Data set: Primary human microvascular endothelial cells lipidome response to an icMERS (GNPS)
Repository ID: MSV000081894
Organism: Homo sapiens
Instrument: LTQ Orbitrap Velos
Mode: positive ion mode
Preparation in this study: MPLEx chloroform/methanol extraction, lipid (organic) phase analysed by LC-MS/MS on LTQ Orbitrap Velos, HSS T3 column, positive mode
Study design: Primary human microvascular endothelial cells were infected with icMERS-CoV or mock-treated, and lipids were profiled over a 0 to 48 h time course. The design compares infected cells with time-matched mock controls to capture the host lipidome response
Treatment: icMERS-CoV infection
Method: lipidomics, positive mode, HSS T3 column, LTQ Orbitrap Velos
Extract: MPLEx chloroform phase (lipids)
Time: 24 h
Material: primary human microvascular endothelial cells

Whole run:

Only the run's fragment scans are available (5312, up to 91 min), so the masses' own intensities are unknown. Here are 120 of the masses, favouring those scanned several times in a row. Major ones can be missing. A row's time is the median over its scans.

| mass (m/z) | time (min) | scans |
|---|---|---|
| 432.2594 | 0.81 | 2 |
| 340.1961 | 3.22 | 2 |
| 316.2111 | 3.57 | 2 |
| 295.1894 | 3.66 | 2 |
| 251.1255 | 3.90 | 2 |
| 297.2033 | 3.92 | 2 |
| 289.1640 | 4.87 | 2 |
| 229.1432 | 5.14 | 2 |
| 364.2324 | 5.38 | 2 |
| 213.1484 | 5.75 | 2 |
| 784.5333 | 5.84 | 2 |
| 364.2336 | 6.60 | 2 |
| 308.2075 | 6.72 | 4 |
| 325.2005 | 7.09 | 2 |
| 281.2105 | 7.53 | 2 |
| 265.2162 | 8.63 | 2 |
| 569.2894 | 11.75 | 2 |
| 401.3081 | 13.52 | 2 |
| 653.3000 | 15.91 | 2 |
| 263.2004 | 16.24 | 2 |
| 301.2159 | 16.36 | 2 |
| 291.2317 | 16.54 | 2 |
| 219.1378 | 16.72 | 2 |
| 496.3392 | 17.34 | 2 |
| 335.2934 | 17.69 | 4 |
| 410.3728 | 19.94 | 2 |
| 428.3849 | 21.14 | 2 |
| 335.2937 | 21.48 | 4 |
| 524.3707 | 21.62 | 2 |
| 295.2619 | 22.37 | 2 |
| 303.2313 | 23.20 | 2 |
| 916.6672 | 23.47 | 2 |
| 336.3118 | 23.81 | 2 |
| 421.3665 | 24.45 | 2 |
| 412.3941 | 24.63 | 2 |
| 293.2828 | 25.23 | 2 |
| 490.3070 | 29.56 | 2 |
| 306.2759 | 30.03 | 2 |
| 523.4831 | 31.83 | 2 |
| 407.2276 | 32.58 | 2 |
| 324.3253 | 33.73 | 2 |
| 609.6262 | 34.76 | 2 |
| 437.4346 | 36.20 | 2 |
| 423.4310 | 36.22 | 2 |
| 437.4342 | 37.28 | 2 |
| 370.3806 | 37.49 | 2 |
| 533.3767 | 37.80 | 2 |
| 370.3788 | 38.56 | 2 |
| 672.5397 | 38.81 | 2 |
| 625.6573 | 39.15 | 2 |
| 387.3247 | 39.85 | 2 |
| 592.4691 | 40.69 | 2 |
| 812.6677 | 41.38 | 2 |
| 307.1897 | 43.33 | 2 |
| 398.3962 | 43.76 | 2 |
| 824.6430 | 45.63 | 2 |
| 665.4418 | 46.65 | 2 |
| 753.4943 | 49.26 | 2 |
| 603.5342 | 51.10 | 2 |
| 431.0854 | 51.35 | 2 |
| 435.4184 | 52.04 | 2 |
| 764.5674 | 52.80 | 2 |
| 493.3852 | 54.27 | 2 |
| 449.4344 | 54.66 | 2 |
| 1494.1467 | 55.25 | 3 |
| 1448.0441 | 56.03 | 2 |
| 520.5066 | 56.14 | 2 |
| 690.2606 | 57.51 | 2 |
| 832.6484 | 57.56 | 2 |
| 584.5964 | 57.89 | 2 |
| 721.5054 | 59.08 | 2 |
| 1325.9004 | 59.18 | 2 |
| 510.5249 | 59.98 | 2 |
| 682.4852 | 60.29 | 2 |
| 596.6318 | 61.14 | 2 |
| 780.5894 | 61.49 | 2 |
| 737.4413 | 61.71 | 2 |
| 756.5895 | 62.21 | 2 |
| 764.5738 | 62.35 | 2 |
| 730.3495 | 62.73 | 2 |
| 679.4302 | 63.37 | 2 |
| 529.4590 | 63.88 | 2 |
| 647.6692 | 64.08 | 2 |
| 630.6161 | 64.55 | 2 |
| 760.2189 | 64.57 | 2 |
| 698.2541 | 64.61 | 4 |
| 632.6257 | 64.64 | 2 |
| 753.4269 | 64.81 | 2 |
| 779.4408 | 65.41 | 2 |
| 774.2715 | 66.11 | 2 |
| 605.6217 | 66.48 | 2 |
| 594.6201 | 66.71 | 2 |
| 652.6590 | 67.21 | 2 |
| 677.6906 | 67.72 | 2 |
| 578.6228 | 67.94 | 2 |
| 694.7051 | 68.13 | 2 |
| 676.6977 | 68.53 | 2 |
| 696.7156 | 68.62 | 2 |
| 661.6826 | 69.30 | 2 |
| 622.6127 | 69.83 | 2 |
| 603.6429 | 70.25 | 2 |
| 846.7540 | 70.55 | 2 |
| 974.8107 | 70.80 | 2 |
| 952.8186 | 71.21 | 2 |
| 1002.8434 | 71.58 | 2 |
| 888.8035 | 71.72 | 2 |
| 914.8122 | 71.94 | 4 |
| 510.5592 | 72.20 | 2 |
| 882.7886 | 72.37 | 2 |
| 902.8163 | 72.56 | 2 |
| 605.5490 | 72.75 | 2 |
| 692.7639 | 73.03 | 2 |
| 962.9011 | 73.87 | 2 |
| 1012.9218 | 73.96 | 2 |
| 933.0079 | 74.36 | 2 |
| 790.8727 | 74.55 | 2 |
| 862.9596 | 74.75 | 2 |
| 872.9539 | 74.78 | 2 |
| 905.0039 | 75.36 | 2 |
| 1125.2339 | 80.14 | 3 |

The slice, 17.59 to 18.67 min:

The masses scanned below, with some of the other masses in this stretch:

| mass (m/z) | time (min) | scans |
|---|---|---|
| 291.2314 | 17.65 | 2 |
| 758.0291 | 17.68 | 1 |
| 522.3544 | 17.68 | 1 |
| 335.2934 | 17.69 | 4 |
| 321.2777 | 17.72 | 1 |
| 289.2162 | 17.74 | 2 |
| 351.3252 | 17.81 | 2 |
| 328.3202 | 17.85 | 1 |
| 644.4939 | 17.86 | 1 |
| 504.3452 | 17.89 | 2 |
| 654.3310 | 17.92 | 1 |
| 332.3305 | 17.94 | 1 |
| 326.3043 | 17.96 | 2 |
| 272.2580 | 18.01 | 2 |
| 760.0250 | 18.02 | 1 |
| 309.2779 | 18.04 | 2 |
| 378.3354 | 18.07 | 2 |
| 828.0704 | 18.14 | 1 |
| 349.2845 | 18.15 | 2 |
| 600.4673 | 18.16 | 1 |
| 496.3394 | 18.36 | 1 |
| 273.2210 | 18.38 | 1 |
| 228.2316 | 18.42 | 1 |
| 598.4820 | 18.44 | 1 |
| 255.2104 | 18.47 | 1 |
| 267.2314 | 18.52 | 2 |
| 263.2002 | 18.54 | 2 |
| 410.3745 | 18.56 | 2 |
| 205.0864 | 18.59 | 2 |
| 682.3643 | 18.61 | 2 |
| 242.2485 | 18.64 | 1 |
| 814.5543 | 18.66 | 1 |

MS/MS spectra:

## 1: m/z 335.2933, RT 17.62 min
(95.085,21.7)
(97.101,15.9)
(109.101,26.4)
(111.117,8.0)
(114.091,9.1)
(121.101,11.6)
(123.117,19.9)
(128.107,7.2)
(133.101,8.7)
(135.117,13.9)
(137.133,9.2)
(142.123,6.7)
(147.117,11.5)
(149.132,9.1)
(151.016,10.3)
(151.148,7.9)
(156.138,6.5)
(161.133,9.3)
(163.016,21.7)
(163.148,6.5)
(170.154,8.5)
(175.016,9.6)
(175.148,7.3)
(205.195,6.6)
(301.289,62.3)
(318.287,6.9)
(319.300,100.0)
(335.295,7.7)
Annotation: C22H39O2+; most likely C22H38O2 as [M+H]+. No structure assigned.

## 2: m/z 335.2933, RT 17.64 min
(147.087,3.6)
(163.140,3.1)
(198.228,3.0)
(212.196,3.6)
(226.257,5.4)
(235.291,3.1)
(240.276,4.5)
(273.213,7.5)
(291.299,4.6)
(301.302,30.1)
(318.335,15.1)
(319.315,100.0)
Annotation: Composition C22H39O2+; not identified further. This scan alone may not settle the call. Some main peaks are unassigned, so the spectrum may be mixed.

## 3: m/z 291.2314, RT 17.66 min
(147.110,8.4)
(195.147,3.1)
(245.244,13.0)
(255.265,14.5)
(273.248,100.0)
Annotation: Composition C19H31O2+; not identified further. This scan alone may not settle the call. Some main peaks are unassigned, so the spectrum may be mixed.

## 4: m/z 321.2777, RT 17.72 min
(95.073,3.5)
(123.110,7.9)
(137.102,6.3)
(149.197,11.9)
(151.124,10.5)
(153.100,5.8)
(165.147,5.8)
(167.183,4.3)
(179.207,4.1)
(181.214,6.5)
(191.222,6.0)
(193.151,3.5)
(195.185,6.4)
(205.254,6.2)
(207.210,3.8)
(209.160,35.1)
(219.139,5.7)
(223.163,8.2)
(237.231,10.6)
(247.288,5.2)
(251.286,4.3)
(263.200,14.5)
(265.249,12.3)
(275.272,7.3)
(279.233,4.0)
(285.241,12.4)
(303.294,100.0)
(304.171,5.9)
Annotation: Tentative composition C21H37O2+. Some main peaks are unassigned, so the spectrum may be mixed.

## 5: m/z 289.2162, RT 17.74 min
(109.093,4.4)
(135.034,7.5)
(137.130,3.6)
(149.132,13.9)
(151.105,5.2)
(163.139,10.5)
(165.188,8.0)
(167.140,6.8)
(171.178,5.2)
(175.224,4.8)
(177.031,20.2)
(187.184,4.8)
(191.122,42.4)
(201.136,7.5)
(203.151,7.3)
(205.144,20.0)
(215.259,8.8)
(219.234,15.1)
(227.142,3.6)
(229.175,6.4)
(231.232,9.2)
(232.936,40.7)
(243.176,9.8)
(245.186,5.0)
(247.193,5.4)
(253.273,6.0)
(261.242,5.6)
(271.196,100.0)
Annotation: Composition C19H29O2+; not identified further. This scan alone may not settle the call. Some main peaks are unassigned, so the spectrum may be mixed.

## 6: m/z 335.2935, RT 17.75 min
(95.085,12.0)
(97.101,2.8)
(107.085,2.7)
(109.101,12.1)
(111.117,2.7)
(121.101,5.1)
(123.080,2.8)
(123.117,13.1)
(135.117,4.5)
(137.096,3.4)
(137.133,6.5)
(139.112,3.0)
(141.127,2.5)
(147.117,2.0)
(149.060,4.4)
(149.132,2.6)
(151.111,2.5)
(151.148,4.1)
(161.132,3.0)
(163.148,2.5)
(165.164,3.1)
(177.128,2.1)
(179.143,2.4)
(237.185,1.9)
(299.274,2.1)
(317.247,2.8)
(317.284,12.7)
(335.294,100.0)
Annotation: C22H39O2+; most likely C22H38O2 as [M+H]+. No structure assigned.
Fragment ions: m/z 335.294 C22H39O2+ precursor; m/z 317.284 C22H37O+; m/z 299.274 C22H35+; m/z 237.185 C15H25O2+; m/z 179.143 C12H19O+; m/z 177.128 C12H17O+; m/z 165.164 C12H21+; m/z 163.148 C12H19+; m/z 161.132 C12H17+; m/z 151.148 C11H19+; m/z 151.111 C10H15O+; m/z 149.132 C11H17+; m/z 147.117 C11H15+; m/z 141.127 C9H17O+; m/z 139.112 C9H15O+; m/z 137.133 C10H17+; m/z 137.096 C9H13O+; m/z 135.117 C10H15+; m/z 123.117 C9H15+; m/z 123.080 C8H11O+; m/z 121.101 C9H13+; m/z 111.117 C8H15+; m/z 109.101 C8H13+; m/z 107.085 C8H11+; m/z 97.101 C7H13+; m/z 95.085 C7H11+

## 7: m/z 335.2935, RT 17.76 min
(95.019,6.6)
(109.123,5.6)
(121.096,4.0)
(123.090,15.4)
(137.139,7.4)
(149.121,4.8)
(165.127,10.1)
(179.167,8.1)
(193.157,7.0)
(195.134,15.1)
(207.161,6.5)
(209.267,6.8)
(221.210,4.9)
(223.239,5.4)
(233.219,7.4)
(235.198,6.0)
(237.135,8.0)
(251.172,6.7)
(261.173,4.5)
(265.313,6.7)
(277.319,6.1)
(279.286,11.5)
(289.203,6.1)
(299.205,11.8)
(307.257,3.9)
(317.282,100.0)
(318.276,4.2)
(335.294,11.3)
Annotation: Composition C22H39O2+; not identified further. This scan alone may not settle the call.

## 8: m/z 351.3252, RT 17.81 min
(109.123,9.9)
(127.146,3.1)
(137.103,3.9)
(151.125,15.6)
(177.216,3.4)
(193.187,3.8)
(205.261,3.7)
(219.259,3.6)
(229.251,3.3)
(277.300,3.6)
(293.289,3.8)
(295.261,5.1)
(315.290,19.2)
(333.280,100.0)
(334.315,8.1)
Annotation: Tentative composition C23H43O2+. This scan alone may not settle the call. Some main peaks are unassigned, so the spectrum may be mixed.

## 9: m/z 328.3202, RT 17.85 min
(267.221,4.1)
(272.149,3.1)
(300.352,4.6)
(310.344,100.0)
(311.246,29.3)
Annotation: Composition C20H42NO2+; not identified further. This scan alone may not settle the call. Some main peaks are unassigned, so the spectrum may be mixed.

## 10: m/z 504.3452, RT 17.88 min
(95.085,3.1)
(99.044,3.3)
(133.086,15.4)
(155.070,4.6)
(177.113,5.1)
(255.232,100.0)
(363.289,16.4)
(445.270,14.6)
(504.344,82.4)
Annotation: Formula candidates: C26H51NO6P+, score 0.57. The first would be C26H50NO6P as [M+H]+. If C26H51NO6P+: fragments: 445.270 C23H42O6P+, 363.289 C23H39O3+, 255.232 C16H31O2+, 155.070 C8H11O3+. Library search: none.

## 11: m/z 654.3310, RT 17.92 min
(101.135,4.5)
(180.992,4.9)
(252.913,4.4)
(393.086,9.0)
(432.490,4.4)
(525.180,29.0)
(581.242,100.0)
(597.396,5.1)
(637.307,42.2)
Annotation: Tentative composition C33H54NO8P2+.
Fragment ions: m/z 637.307 C33H51O8P2+; m/z 581.242 C29H43O8P2+; m/z 525.180 C25H35O8P2+; m/z 393.086 C15H23O8P2+
Ranked candidates for C33H50O8P2 [M+NH4]+: CC(C)(C)c1ccc(OP2(=O)OCC3(CO2)COP(=O)(Oc2ccc(C(C)(C)C)cc2C(C)(C)C)OC3)c(C(C)(C)C)c1: 33%; something else: 67%

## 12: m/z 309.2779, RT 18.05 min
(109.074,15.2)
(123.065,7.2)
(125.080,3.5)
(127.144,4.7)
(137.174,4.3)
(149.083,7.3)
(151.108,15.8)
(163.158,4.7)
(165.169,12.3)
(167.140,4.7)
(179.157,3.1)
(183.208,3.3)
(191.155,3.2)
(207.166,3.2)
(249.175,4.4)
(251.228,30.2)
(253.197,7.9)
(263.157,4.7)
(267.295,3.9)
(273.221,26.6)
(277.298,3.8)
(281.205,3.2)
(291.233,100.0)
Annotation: Composition C20H37O2+; not identified further. This scan alone may not settle the call. Some main peaks are unassigned, so the spectrum may be mixed.

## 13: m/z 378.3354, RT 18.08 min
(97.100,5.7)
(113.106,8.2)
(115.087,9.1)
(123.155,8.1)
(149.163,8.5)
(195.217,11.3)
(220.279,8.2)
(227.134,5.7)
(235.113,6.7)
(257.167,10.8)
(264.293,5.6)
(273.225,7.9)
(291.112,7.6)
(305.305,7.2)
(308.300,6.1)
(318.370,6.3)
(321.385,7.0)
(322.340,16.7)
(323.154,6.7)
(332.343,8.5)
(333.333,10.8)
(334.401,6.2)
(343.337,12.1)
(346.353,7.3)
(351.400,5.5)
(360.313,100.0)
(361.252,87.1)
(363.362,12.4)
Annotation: Tentative composition C24H44NO2+. Some main peaks are unassigned, so the spectrum may be mixed.

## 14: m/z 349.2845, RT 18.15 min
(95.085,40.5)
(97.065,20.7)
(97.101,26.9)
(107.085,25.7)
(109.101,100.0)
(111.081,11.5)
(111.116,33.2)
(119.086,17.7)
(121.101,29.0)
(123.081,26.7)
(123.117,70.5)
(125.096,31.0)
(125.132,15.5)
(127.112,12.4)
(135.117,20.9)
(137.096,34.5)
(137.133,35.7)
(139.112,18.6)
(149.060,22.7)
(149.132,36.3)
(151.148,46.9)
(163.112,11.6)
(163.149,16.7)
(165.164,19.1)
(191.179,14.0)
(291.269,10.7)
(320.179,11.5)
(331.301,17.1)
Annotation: Fragments with one fitting formula: 165.164 C12H21+, 163.112 C11H15O+, 151.148 C11H19+, 149.132 C11H17+, 139.112 C9H15O+, 137.133 C10H17+, 137.096 C9H13O+, 135.117 C10H15+, 127.112 C8H15O+, 125.132 C9H17+, 125.096 C8H13O+, 123.117 C9H15+, 123.081 C8H11O+, 121.101 C9H13+, 119.086 C9H11+, 111.116 C8H15+, 111.081 C7H11O+, 109.101 C8H13+, 107.085 C8H11+, 97.101 C7H13+, 97.065 C6H9O+, 95.085 C7H11+. No formula scored well. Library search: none.

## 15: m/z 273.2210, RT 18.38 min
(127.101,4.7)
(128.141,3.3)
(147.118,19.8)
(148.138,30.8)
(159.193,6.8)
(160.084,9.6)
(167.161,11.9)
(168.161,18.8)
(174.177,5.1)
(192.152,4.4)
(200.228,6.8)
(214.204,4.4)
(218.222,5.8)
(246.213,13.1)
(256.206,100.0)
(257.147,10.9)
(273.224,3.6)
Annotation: Composition C19H29O+; not identified further. This scan alone may not settle the call. Some main peaks are unassigned, so the spectrum may be mixed.

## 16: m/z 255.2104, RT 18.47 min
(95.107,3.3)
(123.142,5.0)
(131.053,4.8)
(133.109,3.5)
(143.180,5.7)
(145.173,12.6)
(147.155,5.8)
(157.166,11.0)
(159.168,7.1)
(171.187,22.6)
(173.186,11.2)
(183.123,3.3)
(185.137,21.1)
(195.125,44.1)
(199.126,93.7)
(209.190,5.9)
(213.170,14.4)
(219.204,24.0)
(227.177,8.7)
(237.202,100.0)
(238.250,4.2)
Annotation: Tentative composition C19H27+. This ion alone may not settle the call. Some main peaks are unassigned, so the spectrum may be mixed.

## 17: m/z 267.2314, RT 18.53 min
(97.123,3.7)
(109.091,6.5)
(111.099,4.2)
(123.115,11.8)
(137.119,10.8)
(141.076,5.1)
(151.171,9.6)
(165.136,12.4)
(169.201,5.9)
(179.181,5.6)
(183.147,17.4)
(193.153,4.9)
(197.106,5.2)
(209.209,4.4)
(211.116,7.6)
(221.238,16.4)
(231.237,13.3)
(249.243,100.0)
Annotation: Composition C17H31O2+; not identified further. This scan alone may not settle the call. Some main peaks are unassigned, so the spectrum may be mixed.

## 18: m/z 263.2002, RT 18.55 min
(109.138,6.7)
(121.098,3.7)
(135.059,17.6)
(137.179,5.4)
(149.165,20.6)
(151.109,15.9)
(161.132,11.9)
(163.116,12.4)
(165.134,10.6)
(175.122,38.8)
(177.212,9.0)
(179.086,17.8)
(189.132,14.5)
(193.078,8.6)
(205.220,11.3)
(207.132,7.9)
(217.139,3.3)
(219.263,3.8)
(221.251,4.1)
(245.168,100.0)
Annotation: Composition C17H27O2+; not identified further. This scan alone may not settle the call. Some main peaks are unassigned, so the spectrum may be mixed.

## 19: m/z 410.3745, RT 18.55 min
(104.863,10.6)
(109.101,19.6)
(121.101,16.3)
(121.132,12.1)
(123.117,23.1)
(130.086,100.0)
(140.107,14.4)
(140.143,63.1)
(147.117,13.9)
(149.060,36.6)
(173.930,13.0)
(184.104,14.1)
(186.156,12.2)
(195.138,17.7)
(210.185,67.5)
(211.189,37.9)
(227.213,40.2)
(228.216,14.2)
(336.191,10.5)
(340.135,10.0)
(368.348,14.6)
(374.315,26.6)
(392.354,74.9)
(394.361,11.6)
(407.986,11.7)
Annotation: Fragments with one fitting formula: 147.117 C11H15+, 140.143 C9H18N+, 140.107 C8H14NO+, 130.086 C6H12NO2+, 123.117 C9H15+, 121.101 C9H13+, 109.101 C8H13+. No formula scored well. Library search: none.

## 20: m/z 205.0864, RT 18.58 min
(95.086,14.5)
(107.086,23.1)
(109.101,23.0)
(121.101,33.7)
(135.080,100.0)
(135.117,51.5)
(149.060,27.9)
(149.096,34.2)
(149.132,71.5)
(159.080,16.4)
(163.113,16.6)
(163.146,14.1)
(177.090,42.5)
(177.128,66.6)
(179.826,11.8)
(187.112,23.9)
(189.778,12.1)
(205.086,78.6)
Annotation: Tentative composition C12H13O3+.

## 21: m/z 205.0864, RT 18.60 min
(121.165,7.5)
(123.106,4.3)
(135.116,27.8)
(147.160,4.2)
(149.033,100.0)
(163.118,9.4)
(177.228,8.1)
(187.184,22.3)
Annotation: Tentative composition C12H13O3+. This scan alone may not settle the call. Some main peaks are unassigned, so the spectrum may be mixed.

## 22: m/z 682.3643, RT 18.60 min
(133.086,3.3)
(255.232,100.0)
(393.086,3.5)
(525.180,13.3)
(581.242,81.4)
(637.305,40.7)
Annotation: Formula candidates: C31H56NO15+, score 0.78. If C31H56NO15+: fragment formulas: 637.305 C29H49O15+, 581.242 C25H41O15+, 525.180 C21H33O15+, 255.232 C16H31O2+. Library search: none.

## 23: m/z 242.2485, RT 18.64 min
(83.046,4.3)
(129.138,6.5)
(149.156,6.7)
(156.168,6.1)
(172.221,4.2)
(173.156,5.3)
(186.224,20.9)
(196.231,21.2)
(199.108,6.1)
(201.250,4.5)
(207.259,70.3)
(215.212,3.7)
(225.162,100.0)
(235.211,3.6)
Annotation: Tentative composition C15H32NO+. This scan alone may not settle the call. Some main peaks are unassigned, so the spectrum may be mixed.

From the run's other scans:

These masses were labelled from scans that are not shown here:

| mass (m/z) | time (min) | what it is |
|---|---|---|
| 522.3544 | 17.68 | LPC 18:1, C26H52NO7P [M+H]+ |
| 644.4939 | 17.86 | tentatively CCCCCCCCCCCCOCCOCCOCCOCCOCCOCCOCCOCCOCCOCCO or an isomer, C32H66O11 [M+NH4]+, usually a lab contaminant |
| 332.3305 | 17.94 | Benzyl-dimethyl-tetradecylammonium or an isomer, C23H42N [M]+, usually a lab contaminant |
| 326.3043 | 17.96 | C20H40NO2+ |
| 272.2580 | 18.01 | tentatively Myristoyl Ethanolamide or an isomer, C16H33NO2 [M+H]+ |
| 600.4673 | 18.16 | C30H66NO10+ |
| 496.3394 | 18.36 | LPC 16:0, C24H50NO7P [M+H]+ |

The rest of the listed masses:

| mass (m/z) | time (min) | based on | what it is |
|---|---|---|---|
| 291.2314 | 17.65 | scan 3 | probably C19H31O2+ (the spectrum may be mixed) |
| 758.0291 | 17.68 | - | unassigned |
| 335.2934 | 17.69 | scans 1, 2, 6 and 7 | probably C22H38O2 [M+H]+ |
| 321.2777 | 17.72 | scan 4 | tentatively C21H37O2+ (the spectrum may be mixed) |
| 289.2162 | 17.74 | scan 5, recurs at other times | probably C19H29O2+ (the spectrum may be mixed) (perhaps background, or a peak's tail) |
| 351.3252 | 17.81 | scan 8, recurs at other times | tentatively C23H43O2+ (the spectrum may be mixed) (perhaps background, or a peak's tail) |
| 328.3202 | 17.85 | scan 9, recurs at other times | probably C20H42NO2+ (the spectrum may be mixed) (perhaps background, or a peak's tail) |
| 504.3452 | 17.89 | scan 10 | unassigned |
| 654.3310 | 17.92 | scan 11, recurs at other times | tentatively C33H54NO8P2+ (perhaps background, or a peak's tail) |
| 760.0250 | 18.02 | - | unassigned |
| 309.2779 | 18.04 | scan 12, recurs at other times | probably C20H37O2+ (the spectrum may be mixed) (perhaps background, or a peak's tail) |
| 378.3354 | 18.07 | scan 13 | tentatively C24H44NO2+ (the spectrum may be mixed) |
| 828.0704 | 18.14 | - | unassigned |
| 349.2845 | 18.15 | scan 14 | unassigned |
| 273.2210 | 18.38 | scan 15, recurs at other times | probably C19H29O+ (the spectrum may be mixed) (perhaps background, or a peak's tail) |
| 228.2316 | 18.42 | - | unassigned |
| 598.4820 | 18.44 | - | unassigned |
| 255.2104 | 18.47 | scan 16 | tentatively C19H27+ (the spectrum may be mixed) |
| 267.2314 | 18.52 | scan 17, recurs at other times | probably C17H31O2+ (the spectrum may be mixed) (perhaps background, or a peak's tail) |
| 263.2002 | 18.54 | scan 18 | probably C17H27O2+ (the spectrum may be mixed) |
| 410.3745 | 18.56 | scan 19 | unassigned |
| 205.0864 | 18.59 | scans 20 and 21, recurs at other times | tentatively C12H13O3+ (perhaps background, or a peak's tail) |
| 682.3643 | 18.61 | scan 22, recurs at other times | unassigned (perhaps background, or a peak's tail) |
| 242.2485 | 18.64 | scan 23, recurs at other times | tentatively C15H32NO+ (the spectrum may be mixed) (perhaps background, or a peak's tail) |
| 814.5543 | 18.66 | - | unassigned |